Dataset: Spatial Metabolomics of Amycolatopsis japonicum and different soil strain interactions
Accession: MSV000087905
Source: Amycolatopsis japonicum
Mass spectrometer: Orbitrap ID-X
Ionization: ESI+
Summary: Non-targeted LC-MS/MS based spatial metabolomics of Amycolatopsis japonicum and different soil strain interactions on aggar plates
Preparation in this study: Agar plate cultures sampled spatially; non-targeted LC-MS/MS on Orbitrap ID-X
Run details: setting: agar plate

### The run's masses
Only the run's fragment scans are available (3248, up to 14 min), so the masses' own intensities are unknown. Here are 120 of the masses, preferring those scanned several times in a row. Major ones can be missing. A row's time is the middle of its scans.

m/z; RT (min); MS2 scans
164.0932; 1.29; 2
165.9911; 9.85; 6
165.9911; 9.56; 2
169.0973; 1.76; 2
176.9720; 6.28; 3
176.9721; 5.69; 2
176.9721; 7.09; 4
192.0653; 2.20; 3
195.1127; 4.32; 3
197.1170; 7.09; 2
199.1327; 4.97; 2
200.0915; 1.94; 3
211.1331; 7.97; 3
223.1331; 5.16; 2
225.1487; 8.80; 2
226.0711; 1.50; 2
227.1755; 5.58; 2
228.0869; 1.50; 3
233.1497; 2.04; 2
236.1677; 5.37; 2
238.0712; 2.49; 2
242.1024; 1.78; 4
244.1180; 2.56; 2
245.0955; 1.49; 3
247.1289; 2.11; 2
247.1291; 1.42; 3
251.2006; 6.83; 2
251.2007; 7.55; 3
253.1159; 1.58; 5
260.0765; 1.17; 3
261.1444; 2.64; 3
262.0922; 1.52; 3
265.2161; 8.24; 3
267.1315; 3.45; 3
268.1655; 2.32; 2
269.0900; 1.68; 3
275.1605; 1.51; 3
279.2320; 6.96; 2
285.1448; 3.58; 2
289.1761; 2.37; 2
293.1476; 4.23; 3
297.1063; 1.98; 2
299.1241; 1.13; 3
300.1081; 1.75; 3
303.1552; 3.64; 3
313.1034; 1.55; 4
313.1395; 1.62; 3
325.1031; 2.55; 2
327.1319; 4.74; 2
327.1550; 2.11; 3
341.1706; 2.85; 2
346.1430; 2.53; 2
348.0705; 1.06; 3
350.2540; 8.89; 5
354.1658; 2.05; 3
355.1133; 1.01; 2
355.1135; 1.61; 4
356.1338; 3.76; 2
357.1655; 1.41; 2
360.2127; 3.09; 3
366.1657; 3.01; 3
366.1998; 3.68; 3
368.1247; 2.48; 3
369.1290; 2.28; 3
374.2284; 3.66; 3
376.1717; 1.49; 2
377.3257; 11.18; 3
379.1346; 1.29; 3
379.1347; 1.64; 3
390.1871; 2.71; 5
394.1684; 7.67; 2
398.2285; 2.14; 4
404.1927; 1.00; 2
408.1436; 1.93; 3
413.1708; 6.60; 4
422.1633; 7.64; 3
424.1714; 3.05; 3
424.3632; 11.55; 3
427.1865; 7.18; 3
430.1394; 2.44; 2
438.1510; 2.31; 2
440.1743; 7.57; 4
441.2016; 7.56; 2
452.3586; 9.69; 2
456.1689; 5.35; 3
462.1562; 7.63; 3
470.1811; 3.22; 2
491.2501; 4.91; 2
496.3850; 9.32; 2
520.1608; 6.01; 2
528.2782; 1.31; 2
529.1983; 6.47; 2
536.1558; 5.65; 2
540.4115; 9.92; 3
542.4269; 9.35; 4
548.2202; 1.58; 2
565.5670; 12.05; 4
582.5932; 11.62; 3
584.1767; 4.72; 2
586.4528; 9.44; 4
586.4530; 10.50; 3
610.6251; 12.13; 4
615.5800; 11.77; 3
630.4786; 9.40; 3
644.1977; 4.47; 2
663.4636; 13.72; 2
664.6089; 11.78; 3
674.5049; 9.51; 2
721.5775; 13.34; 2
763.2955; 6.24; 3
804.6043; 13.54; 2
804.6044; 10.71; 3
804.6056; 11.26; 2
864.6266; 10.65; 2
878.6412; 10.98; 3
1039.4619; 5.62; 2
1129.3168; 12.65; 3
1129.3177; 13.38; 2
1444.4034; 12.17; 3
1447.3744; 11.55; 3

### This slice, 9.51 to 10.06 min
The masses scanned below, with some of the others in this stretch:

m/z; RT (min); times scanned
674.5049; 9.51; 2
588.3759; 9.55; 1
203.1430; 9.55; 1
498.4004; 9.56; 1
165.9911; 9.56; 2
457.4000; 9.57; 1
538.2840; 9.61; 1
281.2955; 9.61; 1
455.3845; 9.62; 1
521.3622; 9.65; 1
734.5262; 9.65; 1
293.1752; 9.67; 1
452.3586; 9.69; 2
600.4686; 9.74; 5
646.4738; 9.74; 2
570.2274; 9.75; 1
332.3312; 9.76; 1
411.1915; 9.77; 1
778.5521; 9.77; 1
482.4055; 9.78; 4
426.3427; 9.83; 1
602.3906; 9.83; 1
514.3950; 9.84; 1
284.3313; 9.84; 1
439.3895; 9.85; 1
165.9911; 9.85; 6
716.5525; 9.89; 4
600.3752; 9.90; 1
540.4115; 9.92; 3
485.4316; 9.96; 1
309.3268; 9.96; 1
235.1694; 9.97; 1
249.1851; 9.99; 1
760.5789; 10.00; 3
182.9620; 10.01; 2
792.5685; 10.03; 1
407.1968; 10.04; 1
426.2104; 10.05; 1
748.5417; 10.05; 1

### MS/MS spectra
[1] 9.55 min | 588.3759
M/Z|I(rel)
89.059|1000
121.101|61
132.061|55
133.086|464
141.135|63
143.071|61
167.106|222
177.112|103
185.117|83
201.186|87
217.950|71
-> Likely formula C30H50O10 ([M+NH4]+, ion C30H54NO10+). Class: Carboxylic acids and derivatives. A better scan would help confirm this.
Annotated peaks:
- 185.117 C10H17O3+
- 177.112 C8H17O4+
- 167.106 C10H15O2+
- 143.071 C7H11O3+
- 133.086 C6H13O3+
- 121.101 C9H13+
- 89.059 C4H9O2+
Ranked candidates for C30H50O10 [M+NH4]+:
- CC(O)CC1CCC(C(C)C(=O)OC(C)CC2CCC(C(C)C(=O)OC(C)CC3CCC(C(C)C(=O)O)O3)O2)O1 (in silico): 0.17
- other: 0.83

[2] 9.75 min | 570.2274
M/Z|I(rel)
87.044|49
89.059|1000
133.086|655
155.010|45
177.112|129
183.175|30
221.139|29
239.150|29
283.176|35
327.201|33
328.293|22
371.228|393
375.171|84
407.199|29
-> Low-mass fragments fit 133.086 C6H13O3+, 89.059 C4H9O2+. Often a marker: 133.086 (polyethylene glycol unit), 89.059 (polyethylene glycol unit); isomers are possible.

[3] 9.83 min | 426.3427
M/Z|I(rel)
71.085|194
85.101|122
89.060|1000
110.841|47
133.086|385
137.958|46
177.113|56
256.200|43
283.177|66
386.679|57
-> [M+NH4]+ of C21H44O7; a weak lead is CCCCCCCCCOCCOCCOCCOCCOCCOCCO or something close to it. Class: Organooxygen compounds.
Annotated peaks:
- 133.086 C6H13O3+
- 89.060 C4H9O2+
- 85.101 C6H13+
- 71.085 C5H11+
Ranked candidates for C21H44O7 [M+NH4]+:
- CCCCCCCCCOCCOCCOCCOCCOCCOCCO: 0.37
- CC(C)CCCCCCOCCOCCOCCOCCOCCOCCO (in silico): 0.04
- other: 0.59

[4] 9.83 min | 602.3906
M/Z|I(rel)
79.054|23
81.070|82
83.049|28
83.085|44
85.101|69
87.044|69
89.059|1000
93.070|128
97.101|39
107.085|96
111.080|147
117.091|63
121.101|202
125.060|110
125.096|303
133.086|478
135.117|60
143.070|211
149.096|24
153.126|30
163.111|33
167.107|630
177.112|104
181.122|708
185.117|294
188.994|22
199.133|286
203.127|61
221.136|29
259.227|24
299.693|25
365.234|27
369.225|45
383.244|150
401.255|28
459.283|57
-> Best ion formula, uncertain: C31H56NO10+. This ion alone may not settle the call.
Annotated peaks:
- 383.244 C21H35O6+
- 203.127 C10H19O4+
- 199.133 C11H19O3+
- 185.117 C10H17O3+
- 181.122 C11H17O2+
- 177.112 C8H17O4+
- 167.107 C10H15O2+
- 143.070 C7H11O3+
- 135.117 C10H15+
- 133.086 C6H13O3+
- 125.096 C8H13O+
- 125.060 C7H9O2+
- 121.101 C9H13+
- 117.091 C6H13O2+
- 111.080 C7H11O+
- 107.085 C8H11+
- 93.070 C7H9+
- 89.059 C4H9O2+
- 87.044 C4H7O2+
- 85.101 C6H13+
- 83.085 C6H11+
- 81.070 C6H9+

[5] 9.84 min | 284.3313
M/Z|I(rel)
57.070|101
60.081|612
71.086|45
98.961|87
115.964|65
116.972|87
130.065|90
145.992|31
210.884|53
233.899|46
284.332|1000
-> [M]+ of C19H42N; probably cetrimonium, CCCCCCCCCCCCCCCC[N+](C)(C)C or a near isomer. Class: Organonitrogen compounds.
Annotated peaks:
- 284.332 precursor
- 71.086 C5H11+
- 60.081 C3H10N+
- 57.070 C4H9+

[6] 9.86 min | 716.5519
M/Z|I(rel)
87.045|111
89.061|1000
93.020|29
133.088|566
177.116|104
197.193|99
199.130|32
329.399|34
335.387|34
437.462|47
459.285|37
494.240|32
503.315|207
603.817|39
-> Best ion formula, uncertain: C36H78NO12+. The call may need more than this one scan.

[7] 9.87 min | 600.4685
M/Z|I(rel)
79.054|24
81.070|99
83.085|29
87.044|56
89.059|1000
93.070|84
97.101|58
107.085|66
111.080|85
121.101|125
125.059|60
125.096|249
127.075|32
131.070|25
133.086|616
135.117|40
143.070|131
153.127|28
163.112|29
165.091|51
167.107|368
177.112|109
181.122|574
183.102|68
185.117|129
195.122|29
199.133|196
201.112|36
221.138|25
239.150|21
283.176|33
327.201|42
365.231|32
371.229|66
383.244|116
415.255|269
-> [M+NH4]+ of C30H62O10; a weak lead is Polidocanol, CCCCCCCCCCCCOCCOCCOCCOCCOCCOCCOCCOCCOCCO or something close to it.
Annotated peaks:
- 415.255 C18H39O10+ loss of C12H27N
- 327.201 C14H31O8+
- 199.133 C11H19O3+
- 185.117 C10H17O3+
- 183.102 C10H15O3+
- 181.122 C11H17O2+
- 177.112 C8H17O4+
- 167.107 C10H15O2+
- 165.091 C10H13O2+
- 143.070 C7H11O3+
- 133.086 C6H13O3+
- 125.096 C8H13O+
- 125.059 C7H9O2+
- 121.101 C9H13+
- 111.080 C7H11O+
- 107.085 C8H11+
- 97.101 C7H13+
- 93.070 C7H9+
- 89.059 C4H9O2+
- 87.044 C4H7O2+
- 81.070 C6H9+
Ranked candidates for C30H62O10 [M+NH4]+:
- Polidocanol, CCCCCCCCCCCCOCCOCCOCCOCCOCCOCCOCCOCCOCCO: 0.25
- other: 0.75

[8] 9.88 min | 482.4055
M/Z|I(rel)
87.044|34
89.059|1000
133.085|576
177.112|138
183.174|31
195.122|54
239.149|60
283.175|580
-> Likely formula C25H52O7 ([M+NH4]+, ion C25H56NO7+). Class: Organooxygen compounds.
Annotated peaks:
- 283.175 C12H27O7+ loss of C13H29N
- 239.149 C10H23O6+
- 195.122 C8H19O5+
Ranked candidates for C25H52O7 [M+NH4]+:
- CCCCCCCCCCCCCOCCOCCOCCOCCOCCOCCO: 0.27
- CCCCCCCCCCCC(C)OCCOCCOCCOCCOCCOCCO (in silico): 0.08
- other: 0.65

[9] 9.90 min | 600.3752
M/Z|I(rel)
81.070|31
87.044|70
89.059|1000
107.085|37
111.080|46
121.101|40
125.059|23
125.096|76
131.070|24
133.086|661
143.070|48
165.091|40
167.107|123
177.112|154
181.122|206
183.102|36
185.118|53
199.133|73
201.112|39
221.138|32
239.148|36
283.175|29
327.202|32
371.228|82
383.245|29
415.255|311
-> Ion formula C31H54NO10+; adduct and structure open. A better scan would help confirm this.
Annotated peaks:
- 415.255 C21H37NO7+•
- 371.228 C16H35O9+
- 199.133 C11H19O3+
- 185.118 C10H17O3+
- 181.122 C11H17O2+
- 177.112 C8H17O4+
- 167.107 C10H15O2+
- 165.091 C10H13O2+
- 143.070 C7H11O3+
- 133.086 C6H13O3+
- 125.096 C8H13O+
- 121.101 C9H13+
- 111.080 C7H11O+
- 89.059 C4H9O2+
- 87.044 C4H7O2+

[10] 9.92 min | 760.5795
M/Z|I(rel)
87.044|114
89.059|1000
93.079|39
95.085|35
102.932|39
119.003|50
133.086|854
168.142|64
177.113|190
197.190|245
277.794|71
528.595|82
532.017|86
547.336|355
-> Likely formula C38H78O13 ([M+NH4]+, ion C38H82NO13+). Class: Organooxygen compounds.
Annotated peaks:
- 197.190 C13H25O+
- 177.113 C8H17O4+
- 133.086 C6H13O3+
- 89.059 C4H9O2+
- 87.044 C4H7O2+
Ranked candidates for C38H78O13 [M+NH4]+:
- CCCCCCCCCCCCCCOCCOCCOCCOCCOCCOCCOCCOCCOCCOCCOCCOCCO: 0.36
- CCCCCCCCCCCCC(C)OCCOCCOCCOCCOCCOCCOCCOCCOCCOCCOCCOCCO (in silico): 0.03
- other: 0.61

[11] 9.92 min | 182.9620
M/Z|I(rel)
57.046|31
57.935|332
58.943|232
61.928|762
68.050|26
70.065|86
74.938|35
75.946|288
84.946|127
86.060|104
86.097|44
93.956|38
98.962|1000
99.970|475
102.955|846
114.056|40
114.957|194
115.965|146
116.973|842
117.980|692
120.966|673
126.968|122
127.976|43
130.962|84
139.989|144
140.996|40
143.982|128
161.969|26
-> Reads as inorganic or metal-containing ion.

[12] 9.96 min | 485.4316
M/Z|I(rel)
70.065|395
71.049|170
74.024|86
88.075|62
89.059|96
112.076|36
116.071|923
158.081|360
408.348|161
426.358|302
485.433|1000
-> Candidate ion formulas, none certain: C28H57N2O4+ 0.90. Under C28H57N2O4+: fragment formulas: 426.358 C25H48NO4+, 158.081 C7H12NO3+, 116.071 C5H10NO2+, 88.075 C4H10NO+, 74.024 C2H4NO2+, 71.049 C4H7O+, 70.065 C4H8N+. Losses from the precursor: C3H9N to 426.358.

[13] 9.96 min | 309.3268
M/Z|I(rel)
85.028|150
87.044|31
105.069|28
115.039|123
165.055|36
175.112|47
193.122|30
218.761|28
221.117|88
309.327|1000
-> Best ion formula, uncertain: C20H41N2+. This ion alone may not settle the call.

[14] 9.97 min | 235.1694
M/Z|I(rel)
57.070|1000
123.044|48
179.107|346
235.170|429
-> Likely 3,5-Ditert-butyl-4-hydroxybenzaldehyde, CC(C)(C)c1cc(C=O)cc(C(C)(C)C)c1O (C15H22O2, [M+H]+).
Annotated peaks:
- 235.170 precursor
- 179.107 C11H15O2+ loss of C4H8
- 123.044 C7H7O2+ loss of C8H16
- 57.070 C4H9+ loss of C11H14O2
Ranked candidates for C15H22O2 [M+H]+:
- 3,5-Ditert-butyl-4-hydroxybenzaldehyde, CC(C)(C)c1cc(C=O)cc(C(C)(C)C)c1O: 0.82
- 3,5-Di-tert-butylsalicylaldehyde, CC(C)(C)c1cc(C=O)c(O)c(C(C)(C)C)c1: 0.06
- other: 0.12

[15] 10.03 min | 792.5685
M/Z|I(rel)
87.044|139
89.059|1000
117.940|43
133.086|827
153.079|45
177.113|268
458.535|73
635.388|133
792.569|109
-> Low-mass fragments fit 133.086 C6H13O3+, 89.059 C4H9O2+, 87.044 C4H7O2+. Often a marker: 133.086 (polyethylene glycol unit), 89.059 (polyethylene glycol unit); isomers are possible.

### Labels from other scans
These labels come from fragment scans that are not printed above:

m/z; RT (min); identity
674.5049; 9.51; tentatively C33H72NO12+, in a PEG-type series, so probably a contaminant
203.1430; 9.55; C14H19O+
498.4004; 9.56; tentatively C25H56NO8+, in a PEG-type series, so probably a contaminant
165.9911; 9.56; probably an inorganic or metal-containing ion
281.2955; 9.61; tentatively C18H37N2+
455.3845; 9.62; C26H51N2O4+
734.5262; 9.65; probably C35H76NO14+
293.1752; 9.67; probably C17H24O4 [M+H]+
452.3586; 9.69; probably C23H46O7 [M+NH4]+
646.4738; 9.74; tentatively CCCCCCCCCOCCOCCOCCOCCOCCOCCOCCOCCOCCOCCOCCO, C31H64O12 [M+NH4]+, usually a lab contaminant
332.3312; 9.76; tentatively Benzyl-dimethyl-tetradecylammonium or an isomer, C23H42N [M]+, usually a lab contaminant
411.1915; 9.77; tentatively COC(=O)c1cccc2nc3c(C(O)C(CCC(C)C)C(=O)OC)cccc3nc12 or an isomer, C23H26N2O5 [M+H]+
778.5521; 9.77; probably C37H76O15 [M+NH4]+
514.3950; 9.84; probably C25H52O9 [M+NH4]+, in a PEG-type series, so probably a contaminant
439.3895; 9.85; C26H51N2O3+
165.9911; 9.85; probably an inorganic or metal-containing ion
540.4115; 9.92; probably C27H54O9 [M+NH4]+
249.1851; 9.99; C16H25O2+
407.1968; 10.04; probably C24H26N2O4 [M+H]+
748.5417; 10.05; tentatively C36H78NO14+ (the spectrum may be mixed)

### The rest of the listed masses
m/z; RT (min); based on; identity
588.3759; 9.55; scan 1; probably C30H50O10 [M+NH4]+
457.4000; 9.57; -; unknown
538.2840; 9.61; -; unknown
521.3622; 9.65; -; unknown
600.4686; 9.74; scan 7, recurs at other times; tentatively Polidocanol or an isomer, C30H62O10 [M+NH4]+, usually a lab contaminant (perhaps background, or a peak's tail)
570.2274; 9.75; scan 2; unknown
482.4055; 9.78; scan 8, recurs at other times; probably C25H52O7 [M+NH4]+ (perhaps background, or a peak's tail)
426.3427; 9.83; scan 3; tentatively CCCCCCCCCOCCOCCOCCOCCOCCOCCO or an isomer, C21H44O7 [M+NH4]+, usually a lab contaminant
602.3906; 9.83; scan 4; tentatively C31H56NO10+
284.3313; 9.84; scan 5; likely cetrimonium or an isomer, C19H42N [M]+, usually a lab contaminant
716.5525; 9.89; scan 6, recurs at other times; tentatively C36H78NO12+ (perhaps background, or a peak's tail)
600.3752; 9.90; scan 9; probably C31H54NO10+
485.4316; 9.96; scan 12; unknown
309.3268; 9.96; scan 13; tentatively C20H41N2+
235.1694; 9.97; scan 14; likely 3,5-Ditert-butyl-4-hydroxybenzaldehyde, C15H22O2 [M+H]+, usually a lab contaminant
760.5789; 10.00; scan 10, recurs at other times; probably C38H78O13 [M+NH4]+ (perhaps background, or a peak's tail)
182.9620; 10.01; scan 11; probably an inorganic or metal-containing ion
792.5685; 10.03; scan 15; unknown
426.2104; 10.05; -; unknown